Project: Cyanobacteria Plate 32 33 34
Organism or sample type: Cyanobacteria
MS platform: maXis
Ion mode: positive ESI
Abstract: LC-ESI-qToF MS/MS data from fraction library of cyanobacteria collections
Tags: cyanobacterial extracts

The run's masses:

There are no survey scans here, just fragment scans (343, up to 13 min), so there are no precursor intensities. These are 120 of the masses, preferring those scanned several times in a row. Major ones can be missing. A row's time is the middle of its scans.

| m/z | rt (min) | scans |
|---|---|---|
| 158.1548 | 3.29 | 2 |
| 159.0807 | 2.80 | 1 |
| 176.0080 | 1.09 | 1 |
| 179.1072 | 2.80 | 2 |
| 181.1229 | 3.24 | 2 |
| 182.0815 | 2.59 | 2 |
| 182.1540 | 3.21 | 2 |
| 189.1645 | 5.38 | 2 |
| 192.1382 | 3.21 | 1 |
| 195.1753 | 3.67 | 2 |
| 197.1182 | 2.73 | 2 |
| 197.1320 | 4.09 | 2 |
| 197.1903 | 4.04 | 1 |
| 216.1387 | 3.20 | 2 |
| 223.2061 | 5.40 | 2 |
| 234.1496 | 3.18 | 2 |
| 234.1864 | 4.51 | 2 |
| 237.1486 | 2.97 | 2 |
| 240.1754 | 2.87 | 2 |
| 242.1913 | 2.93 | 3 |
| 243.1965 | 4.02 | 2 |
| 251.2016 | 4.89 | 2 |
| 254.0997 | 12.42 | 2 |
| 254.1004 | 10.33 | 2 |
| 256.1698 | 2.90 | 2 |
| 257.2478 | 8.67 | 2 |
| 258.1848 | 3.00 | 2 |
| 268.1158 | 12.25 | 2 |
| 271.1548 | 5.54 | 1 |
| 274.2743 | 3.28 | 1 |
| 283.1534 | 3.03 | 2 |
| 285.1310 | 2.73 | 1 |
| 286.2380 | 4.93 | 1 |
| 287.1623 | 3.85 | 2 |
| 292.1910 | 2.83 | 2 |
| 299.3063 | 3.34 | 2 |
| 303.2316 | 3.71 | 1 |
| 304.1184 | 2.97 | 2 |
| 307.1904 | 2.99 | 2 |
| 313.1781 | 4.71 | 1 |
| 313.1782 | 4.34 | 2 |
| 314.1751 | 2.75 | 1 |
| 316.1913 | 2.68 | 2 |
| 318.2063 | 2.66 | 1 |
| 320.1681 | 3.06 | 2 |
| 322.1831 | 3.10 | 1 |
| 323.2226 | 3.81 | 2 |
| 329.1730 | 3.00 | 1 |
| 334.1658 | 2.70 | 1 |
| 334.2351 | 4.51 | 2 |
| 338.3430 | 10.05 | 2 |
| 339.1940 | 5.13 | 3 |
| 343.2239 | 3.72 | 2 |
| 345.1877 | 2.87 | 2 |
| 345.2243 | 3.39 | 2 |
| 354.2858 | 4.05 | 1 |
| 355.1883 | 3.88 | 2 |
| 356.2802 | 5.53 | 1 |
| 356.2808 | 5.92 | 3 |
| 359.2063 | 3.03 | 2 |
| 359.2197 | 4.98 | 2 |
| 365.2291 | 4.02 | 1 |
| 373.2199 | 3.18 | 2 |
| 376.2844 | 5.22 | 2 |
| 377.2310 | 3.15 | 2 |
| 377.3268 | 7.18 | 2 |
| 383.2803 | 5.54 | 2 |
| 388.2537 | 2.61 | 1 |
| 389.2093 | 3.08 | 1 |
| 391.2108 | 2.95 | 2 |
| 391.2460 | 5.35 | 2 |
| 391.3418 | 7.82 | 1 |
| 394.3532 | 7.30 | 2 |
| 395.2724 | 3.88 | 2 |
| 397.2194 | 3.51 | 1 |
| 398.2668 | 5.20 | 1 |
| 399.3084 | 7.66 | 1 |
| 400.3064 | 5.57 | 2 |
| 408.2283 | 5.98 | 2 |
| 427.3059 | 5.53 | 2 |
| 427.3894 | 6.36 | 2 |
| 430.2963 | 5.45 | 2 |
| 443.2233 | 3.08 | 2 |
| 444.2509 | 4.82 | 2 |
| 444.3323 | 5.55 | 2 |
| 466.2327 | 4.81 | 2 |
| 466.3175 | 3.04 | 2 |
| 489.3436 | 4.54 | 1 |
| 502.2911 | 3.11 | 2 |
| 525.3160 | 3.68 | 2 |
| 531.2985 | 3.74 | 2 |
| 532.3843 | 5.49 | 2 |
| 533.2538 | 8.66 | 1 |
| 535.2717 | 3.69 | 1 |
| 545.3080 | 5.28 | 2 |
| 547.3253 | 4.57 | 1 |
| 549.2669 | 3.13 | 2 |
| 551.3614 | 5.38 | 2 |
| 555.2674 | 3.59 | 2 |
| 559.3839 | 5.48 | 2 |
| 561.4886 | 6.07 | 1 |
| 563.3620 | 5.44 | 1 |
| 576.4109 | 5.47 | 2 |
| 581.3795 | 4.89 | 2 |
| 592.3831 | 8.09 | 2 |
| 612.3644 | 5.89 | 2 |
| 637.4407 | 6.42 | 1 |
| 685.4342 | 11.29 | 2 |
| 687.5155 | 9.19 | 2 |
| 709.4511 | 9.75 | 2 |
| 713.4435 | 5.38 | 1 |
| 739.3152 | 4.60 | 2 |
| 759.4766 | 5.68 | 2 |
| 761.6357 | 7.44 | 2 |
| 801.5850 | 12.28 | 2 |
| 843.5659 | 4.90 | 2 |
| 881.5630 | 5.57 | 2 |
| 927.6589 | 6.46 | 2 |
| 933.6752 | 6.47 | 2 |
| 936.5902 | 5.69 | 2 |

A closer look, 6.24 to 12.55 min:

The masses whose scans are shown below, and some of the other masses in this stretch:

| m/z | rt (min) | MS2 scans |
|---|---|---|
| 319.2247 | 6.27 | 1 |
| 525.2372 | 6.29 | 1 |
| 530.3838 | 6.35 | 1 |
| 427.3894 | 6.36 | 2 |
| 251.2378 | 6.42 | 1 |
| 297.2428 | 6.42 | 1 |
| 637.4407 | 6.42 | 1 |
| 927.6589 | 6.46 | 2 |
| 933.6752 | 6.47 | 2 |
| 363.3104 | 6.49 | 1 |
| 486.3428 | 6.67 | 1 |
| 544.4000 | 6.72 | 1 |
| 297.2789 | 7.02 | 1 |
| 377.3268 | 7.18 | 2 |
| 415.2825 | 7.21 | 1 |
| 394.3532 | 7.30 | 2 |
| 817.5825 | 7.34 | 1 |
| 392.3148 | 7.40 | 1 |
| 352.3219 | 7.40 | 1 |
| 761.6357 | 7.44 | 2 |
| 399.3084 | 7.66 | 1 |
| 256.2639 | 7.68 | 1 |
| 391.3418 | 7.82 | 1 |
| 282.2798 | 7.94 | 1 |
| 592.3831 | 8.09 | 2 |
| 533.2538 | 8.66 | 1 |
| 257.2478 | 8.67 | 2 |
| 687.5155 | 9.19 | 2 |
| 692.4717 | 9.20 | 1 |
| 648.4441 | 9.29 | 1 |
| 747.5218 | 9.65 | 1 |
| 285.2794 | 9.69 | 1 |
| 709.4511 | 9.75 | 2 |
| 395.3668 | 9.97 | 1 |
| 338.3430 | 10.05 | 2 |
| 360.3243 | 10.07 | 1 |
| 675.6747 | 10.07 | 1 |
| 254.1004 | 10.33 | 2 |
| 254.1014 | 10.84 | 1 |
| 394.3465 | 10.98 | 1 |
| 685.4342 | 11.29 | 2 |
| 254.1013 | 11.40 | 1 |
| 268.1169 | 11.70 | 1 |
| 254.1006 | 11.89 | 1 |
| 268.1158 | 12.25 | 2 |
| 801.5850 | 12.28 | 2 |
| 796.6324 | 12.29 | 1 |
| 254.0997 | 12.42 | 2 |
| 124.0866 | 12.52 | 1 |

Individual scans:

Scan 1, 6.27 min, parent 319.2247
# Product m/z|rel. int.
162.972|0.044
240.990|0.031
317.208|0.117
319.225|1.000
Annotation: Tentative composition C18H32NaO3+.

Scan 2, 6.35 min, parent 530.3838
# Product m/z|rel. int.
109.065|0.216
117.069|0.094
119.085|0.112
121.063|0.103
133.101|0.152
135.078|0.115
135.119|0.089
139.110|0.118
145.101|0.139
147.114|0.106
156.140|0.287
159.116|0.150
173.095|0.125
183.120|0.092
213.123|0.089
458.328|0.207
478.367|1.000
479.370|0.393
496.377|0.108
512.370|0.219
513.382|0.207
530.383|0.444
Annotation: Ion formula C32H52NO5+; adduct and structure open.

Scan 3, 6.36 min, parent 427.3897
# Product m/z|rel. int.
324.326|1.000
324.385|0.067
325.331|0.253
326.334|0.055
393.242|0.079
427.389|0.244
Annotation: Tentatively carboxymethyl-dimethyl-[3-(octadecanoylamino)propyl]azanium, CCCCCCCCCCCCCCCCCC(=O)NCCC[N+](C)(C)CC(=O)[O-] or a related isomer (C25H50N2O3, [M+H]+). This scan alone may not settle the call.
Peaks: 324.326 C21H42NO+ (loss of C4H9NO2); 427.389 C25H51N2O3+ precursor

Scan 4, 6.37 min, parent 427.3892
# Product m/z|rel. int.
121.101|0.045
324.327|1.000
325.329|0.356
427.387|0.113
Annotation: Tentatively carboxymethyl-dimethyl-[3-(octadecanoylamino)propyl]azanium, CCCCCCCCCCCCCCCCCC(=O)NCCC[N+](C)(C)CC(=O)[O-] or a related isomer (C25H50N2O3, [M+H]+). This scan alone may not settle the call.
Peaks: 121.101 C9H13+; 324.327 C21H42NO+ (loss of C4H9NO2); 427.387 C25H51N2O3+ precursor

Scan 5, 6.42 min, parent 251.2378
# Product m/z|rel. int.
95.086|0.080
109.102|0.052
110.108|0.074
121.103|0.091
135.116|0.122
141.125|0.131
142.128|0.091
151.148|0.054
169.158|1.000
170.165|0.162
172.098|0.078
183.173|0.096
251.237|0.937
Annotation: C17H31O+; most likely C17H30O as [M+H]+. No structure assigned.
Ranked candidates for C17H30O [M+H]+: CCCCCCCCC(=O)C=CC1CCCCC1 (in silico), p=15%; 1,5-dicyclohexylpentan-3-one, O=C(CCC1CCCCC1)CCC1CCCCC1, p=3%; something else, p=82%
Peaks: 95.086 C7H11+ (loss of C10H20O); 109.102 C8H13+ (loss of C9H18O); 135.116 C10H15+ (loss of C7H16O); 151.148 C11H19+ (loss of C6H12O); 169.158 C11H21O+ (loss of C6H10); 251.237 C17H31O+ precursor

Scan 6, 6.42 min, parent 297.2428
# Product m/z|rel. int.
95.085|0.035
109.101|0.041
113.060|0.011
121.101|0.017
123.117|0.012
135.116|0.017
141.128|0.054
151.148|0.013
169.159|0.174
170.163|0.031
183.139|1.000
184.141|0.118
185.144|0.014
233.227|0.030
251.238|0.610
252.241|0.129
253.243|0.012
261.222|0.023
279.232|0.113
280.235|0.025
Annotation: C18H33O3+; most likely C18H32O3 as [M+H]+. No structure assigned.

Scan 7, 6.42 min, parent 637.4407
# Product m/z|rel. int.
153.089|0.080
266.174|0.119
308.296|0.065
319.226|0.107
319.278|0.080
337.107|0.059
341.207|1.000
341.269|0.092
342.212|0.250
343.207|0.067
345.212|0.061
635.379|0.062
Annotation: Tentative composition C35H61N2O8+.
Peaks: 266.174 C15H24NO3+; 308.296 C20H38NO+; 319.226 C20H31O3+; 337.107 C20H17O5+; 341.207 C17H29N2O5+; 341.269 C20H37O4+

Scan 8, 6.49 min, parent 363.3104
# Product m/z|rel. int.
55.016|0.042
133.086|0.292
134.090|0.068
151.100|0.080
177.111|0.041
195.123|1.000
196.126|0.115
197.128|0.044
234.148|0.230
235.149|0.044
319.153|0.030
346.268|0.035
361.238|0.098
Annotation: Tentatively 3,6,9,12-Tetraoxatetracosan-1-ol, CCCCCCCCCCCCOCCOCCOCCOCCO or a related isomer (C20H42O5, [M+H]+).
Peaks: 195.123 C8H19O5+ (loss of C12H24)

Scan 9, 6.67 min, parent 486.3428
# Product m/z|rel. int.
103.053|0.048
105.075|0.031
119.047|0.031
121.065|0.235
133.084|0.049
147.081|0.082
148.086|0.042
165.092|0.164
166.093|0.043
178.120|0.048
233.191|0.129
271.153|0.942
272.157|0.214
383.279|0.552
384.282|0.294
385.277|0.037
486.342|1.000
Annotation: Fragments with one fitting formula: 165.092 C10H13O2+, 121.065 C8H9O+, 103.053 C8H7+.

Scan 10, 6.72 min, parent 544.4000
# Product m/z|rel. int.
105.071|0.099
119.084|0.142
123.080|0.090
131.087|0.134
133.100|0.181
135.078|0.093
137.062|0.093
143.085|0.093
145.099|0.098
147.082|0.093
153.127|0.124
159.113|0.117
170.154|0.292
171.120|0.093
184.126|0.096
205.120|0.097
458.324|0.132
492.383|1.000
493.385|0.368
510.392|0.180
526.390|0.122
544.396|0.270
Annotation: Tentative composition C33H54NO5+.

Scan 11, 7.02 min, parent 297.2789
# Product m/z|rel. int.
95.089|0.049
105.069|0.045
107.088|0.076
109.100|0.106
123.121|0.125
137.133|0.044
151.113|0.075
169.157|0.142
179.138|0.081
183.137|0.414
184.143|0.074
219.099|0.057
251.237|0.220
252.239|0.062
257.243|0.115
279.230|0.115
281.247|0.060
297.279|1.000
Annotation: Tentative composition C19H37O2+.

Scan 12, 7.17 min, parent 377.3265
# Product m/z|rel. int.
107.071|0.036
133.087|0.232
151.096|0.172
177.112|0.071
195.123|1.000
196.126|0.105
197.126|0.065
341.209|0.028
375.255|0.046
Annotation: Tentatively 2-[2-[2-(2-tridecoxyethoxy)ethoxy]ethoxy]ethanol, CCCCCCCCCCCCCOCCOCCOCCOCCO or a related isomer (C21H44O5, [M+H]+).
Peaks: 151.096 C6H15O4+; 195.123 C8H19O5+ (loss of C13H26)

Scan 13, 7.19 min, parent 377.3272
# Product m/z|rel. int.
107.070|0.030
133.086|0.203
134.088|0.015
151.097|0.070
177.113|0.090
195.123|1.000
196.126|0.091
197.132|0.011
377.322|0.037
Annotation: Tentatively 2-[2-[2-(2-tridecoxyethoxy)ethoxy]ethoxy]ethanol, CCCCCCCCCCCCCOCCOCCOCCOCCO or a related isomer (C21H44O5, [M+H]+). Likely class: Organooxygen compounds.
Peaks: 151.097 C6H15O4+; 195.123 C8H19O5+ (loss of C13H26); 377.322 C21H45O5+ precursor

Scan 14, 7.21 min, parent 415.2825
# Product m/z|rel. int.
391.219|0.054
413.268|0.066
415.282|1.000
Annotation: Elutes with scan 12, and the two masses fit one molecule, C21H44O5, as [M+H]+ there and [M+K]+ here. So this ion is probably C21H44KO5+.

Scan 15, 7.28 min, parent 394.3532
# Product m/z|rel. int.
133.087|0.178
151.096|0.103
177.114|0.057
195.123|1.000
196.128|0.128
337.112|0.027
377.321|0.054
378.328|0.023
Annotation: C21H48NO5+; most likely C21H44O5 as [M+NH4]+. No structure assigned. Likely class: Organooxygen compounds.
Ranked candidates for C21H44O5 [M+NH4]+: 2-[2-[2-(2-tridecoxyethoxy)ethoxy]ethoxy]ethanol, CCCCCCCCCCCCCOCCOCCOCCOCCO, p=43%; 2-[2-[2-(2-tridecan-7-yloxyethoxy)ethoxy]ethoxy]ethanol, CCCCCCC(CCCCCC)OCCOCCOCCOCCO, p=3%; CCCCCCCCCCCC(C)OCCOCCOCCOCCO (in silico), p=3%; something else, p=51%
Peaks: 151.096 C6H15O4+; 195.123 C8H19O5+ (loss of C13H29N)

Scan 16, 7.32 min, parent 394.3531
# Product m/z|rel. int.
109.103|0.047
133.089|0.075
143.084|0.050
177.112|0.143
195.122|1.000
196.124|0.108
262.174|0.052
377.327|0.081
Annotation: Tentatively 2-[2-[2-(2-tridecan-7-yloxyethoxy)ethoxy]ethoxy]ethanol, CCCCCCC(CCCCCC)OCCOCCOCCOCCO or a related isomer (C21H44O5, [M+NH4]+).
Peaks: 195.122 C8H19O5+ (loss of C13H29N); 377.327 C21H45O5+ (loss of NH3)

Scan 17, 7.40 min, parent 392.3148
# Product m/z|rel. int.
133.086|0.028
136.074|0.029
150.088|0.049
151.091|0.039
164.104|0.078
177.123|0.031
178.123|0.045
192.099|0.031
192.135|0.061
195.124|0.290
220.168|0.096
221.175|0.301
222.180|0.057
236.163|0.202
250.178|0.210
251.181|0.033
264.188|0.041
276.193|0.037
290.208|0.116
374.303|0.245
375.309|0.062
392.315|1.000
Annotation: Tentative composition C24H42NO3+. This scan alone may not settle the call.

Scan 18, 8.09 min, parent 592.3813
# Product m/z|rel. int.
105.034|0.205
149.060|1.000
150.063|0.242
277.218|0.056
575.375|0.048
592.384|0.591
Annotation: C33H54NO8+; most likely C33H50O8 as [M+NH4]+. No structure assigned.
Ranked candidates for C33H50O8 [M+NH4]+: CCCCCCCCc1ccc(OCCOCCOCCOCCOCCOCCOC(=O)c2ccccc2)cc1, p=16%; CC(C)(C)CC(C)(C)c1ccc(OCCOCCOCCOCCOCCOCCOC(=O)c2ccccc2)cc1 (in silico), p=15%; something else, p=69%
Peaks: 105.034 C7H5O+; 149.060 C9H9O2+; 592.384 C33H54NO8+ precursor

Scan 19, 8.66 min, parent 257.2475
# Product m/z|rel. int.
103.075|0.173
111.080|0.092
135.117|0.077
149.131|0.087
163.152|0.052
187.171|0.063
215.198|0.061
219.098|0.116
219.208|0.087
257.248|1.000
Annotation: C16H33O2+; most likely C16H32O2 as [M+H]+. No structure assigned.

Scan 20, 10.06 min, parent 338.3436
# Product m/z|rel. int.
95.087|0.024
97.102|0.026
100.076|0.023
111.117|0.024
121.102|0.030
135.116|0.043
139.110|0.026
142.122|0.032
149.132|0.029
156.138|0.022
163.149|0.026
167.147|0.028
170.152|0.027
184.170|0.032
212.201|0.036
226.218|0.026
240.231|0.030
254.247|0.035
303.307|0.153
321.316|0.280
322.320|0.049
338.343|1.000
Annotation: C22H44NO+; most likely C22H43NO as [M+H]+. No structure assigned.
Peaks: 97.102 C7H13+; 100.076 C5H10NO+; 111.117 C8H15+; 121.102 C9H13+; 135.116 C10H15+; 142.122 C8H16NO+ (loss of C14H28); 149.132 C11H17+; 156.138 C9H18NO+ (loss of C13H26); 163.149 C12H19+; 184.170 C11H22NO+ (loss of C11H22); 212.201 C13H26NO+ (loss of C9H18); 226.218 C14H28NO+ (loss of C8H16); 240.231 C15H30NO+ (loss of C7H14); 254.247 C16H32NO+ (loss of C6H12); 321.316 C22H41O+ (loss of NH3); 338.343 C22H44NO+ precursor

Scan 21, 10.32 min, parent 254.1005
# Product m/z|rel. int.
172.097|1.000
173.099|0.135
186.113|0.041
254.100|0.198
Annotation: C10H17NNaO5+; most likely C10H17NO5 as [M+Na]+. No structure assigned.
Ranked candidates for C10H17NO5 [M+Na]+: 2-[acetyl(2-acetyloxyethyl)amino]ethyl acetate, CC(=O)OCCN(CCOC(C)=O)C(C)=O, p=42%; (2-acetamido-3-acetyloxybutyl) acetate, CC(=O)NC(COC(C)=O)C(C)OC(C)=O, p=4%; CC(=O)OCC(COC(C)=O)N(C)C(C)=O (in silico), p=3%; something else, p=51%
Peaks: 172.097 C8H14NO3+ (loss of C2H3NaO2); 186.113 C9H16NO3+ (loss of CHNaO2); 254.100 C10H17NNaO5+ precursor

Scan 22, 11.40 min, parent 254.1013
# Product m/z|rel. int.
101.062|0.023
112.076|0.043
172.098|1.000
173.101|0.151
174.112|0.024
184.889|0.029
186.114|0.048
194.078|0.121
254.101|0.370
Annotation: C10H17NNaO5+; most likely C10H17NO5 as [M+Na]+. No structure assigned. Likely class: Carboxylic acids and derivatives.
Ranked candidates for C10H17NO5 [M+Na]+: 2-[acetyl(2-acetyloxyethyl)amino]ethyl acetate, CC(=O)OCCN(CCOC(C)=O)C(C)=O, p=42%; (2-acetamido-3-acetyloxybutyl) acetate, CC(=O)NC(COC(C)=O)C(C)OC(C)=O, p=4%; CC(=O)OCC(COC(C)=O)N(C)C(C)=O (in silico), p=3%; something else, p=51%
Peaks: 112.076 C6H10NO+ (loss of C4H7NaO4); 172.098 C8H14NO3+ (loss of C2H3NaO2); 194.078 C8H13NNaO3+ (loss of C2H4O2); 254.101 C10H17NNaO5+ precursor

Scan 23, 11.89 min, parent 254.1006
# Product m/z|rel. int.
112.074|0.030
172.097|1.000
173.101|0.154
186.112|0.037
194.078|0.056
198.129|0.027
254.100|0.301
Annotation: C10H17NNaO5+; most likely C10H17NO5 as [M+Na]+. No structure assigned.
Ranked candidates for C10H17NO5 [M+Na]+: 2-[acetyl(2-acetyloxyethyl)amino]ethyl acetate, CC(=O)OCCN(CCOC(C)=O)C(C)=O, p=42%; (2-acetamido-3-acetyloxybutyl) acetate, CC(=O)NC(COC(C)=O)C(C)OC(C)=O, p=4%; CC(=O)OCC(COC(C)=O)N(C)C(C)=O (in silico), p=3%; something else, p=51%
Peaks: 172.097 C8H14NO3+ (loss of C2H3NaO2); 194.078 C8H13NNaO3+ (loss of C2H4O2); 254.100 C10H17NNaO5+ precursor

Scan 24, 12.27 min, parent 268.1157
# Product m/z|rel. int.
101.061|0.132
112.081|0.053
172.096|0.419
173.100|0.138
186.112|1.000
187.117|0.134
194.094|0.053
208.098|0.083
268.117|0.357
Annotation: C11H19NNaO5+; most likely C11H19NO5 as [M+Na]+. No structure assigned. Likely class: Carboxylic acids and derivatives.
Ranked candidates for C11H19NO5 [M+Na]+: CCC(=O)OCCN(CCOC(C)=O)C(C)=O (in silico), p=11%; 2-[formyl(2-propanoyloxyethyl)amino]ethyl propanoate, CCC(=O)OCCN(C=O)CCOC(=O)CC, p=9%; something else, p=80%
Peaks: 172.096 C8H14NO3+ (loss of C3H5NaO2); 186.112 C9H16NO3+ (loss of C2H3NaO2); 208.098 C11H14NO3+; 268.117 C11H19NNaO5+ precursor

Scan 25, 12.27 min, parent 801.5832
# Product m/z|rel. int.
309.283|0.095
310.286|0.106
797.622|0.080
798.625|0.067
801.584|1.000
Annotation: Tentative composition C46H82NaO9+. Another ion of the same compound would help confirm this.

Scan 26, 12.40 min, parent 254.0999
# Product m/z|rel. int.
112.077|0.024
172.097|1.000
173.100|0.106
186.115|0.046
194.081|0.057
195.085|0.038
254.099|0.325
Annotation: C10H17NNaO5+; most likely C10H17NO5 as [M+Na]+. No structure assigned.
Ranked candidates for C10H17NO5 [M+Na]+: 2-[acetyl(2-acetyloxyethyl)amino]ethyl acetate, CC(=O)OCCN(CCOC(C)=O)C(C)=O, p=42%; (2-acetamido-3-acetyloxybutyl) acetate, CC(=O)NC(COC(C)=O)C(C)OC(C)=O, p=4%; CC(=O)OCC(COC(C)=O)N(C)C(C)=O (in silico), p=3%; something else, p=51%
Peaks: 172.097 C8H14NO3+ (loss of C2H3NaO2); 194.081 C10H12NO3+; 254.099 C10H17NNaO5+ precursor

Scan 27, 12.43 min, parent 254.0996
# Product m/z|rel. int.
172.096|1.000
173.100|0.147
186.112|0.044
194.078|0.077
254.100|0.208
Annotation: C10H17NNaO5+; most likely C10H17NO5 as [M+Na]+. No structure assigned. Likely class: Carboxylic acids and derivatives.
Ranked candidates for C10H17NO5 [M+Na]+: 2-[acetyl(2-acetyloxyethyl)amino]ethyl acetate, CC(=O)OCCN(CCOC(C)=O)C(C)=O, p=42%; (2-acetamido-3-acetyloxybutyl) acetate, CC(=O)NC(COC(C)=O)C(C)OC(C)=O, p=4%; CC(=O)OCC(COC(C)=O)N(C)C(C)=O (in silico), p=3%; something else, p=51%
Peaks: 172.096 C8H14NO3+ (loss of C2H3NaO2); 186.112 C9H16NO3+ (loss of CHNaO2); 194.078 C8H13NNaO3+ (loss of C2H4O2); 254.100 C10H17NNaO5+ precursor

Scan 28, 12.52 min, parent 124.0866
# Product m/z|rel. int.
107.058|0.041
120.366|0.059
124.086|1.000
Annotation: Ion formula C6H10N3+; adduct and structure open. This scan alone may not settle the call.

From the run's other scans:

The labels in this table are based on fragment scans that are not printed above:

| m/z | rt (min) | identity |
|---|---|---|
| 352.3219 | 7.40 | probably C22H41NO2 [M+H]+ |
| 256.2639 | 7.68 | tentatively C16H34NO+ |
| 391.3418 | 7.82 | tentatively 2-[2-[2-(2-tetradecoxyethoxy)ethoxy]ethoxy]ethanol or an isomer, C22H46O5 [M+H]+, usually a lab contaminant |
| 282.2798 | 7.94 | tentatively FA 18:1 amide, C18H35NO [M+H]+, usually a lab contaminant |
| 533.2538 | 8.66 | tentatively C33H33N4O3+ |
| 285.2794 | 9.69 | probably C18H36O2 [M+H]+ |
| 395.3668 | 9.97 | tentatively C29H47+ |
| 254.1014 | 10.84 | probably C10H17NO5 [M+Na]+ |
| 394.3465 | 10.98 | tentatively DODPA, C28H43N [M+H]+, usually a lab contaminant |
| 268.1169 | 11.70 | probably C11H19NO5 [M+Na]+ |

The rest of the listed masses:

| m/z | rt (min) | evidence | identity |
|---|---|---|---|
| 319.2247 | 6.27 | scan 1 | tentatively C18H32NaO3+ |
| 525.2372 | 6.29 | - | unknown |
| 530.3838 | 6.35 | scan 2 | probably C32H52NO5+ |
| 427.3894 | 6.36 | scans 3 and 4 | tentatively carboxymethyl-dimethyl-[3-(octadecanoylamino)propyl]azanium or an isomer, C25H50N2O3 [M+H]+, usually a lab contaminant |
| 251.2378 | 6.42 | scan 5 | probably C17H30O [M+H]+ |
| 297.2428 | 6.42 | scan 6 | probably C18H32O3 [M+H]+ |
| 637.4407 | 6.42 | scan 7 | tentatively C35H61N2O8+ |
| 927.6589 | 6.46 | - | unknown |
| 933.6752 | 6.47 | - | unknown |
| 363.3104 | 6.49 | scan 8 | tentatively 3,6,9,12-Tetraoxatetracosan-1-ol or an isomer, C20H42O5 [M+H]+, usually a lab contaminant |
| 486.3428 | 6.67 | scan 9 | unknown |
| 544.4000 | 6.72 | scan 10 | tentatively C33H54NO5+ |
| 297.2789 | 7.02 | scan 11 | tentatively C19H37O2+ |
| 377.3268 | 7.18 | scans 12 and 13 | tentatively 2-[2-[2-(2-tridecoxyethoxy)ethoxy]ethoxy]ethanol or an isomer, C21H44O5 [M+H]+, usually a lab contaminant |
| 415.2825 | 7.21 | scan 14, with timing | probably [M+K]+ of the molecule that gives 377.3268 (C21H44O5), usually a lab contaminant |
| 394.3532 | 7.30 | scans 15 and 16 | tentatively 2-[2-[2-(2-tridecan-7-yloxyethoxy)ethoxy]ethoxy]ethanol or an isomer, C21H44O5 [M+NH4]+, usually a lab contaminant |
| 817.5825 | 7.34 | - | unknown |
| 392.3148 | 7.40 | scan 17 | tentatively C24H42NO3+ |
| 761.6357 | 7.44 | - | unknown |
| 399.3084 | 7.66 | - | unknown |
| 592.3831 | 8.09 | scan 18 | probably C33H50O8 [M+NH4]+ |
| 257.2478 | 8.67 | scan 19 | probably C16H32O2 [M+H]+ |
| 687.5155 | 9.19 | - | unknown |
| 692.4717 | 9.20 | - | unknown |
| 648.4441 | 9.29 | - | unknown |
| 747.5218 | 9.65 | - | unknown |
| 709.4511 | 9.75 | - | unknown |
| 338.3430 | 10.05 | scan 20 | probably C22H43NO [M+H]+ |
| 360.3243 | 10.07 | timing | probably [M+Na]+ of the molecule that gives 338.3430 (C22H43NO) |
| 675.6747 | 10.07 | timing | probably [2M+H]+ of the molecule that gives 338.3430 (C22H43NO) |
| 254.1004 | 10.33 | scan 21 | probably C10H17NO5 [M+Na]+ |
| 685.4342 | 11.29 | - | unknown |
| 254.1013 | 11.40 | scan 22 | probably C10H17NO5 [M+Na]+ |
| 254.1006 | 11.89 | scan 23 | probably C10H17NO5 [M+Na]+ |
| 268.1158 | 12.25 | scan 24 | probably C11H19NO5 [M+Na]+ |
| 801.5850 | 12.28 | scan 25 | tentatively C46H82NaO9+ |
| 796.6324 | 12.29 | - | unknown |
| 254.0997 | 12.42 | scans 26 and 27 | probably C10H17NO5 [M+Na]+ |
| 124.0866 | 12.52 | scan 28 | probably C6H10N3+ |

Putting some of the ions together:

- At 7.18 min, 2 masses probably come from one molecule, tentatively 2-[2-[2-(2-tridecoxyethoxy)ethoxy]ethoxy]ethanol or an isomer (C21H44O5), usually a lab contaminant: 377.3268 [M+H]+ and 415.2825 [M+K]+.
- At 10.05 min, 3 masses probably come from one molecule, C22H43NO: 338.3430 [M+H]+, 360.3243 [M+Na]+ and 675.6747 [2M+H]+.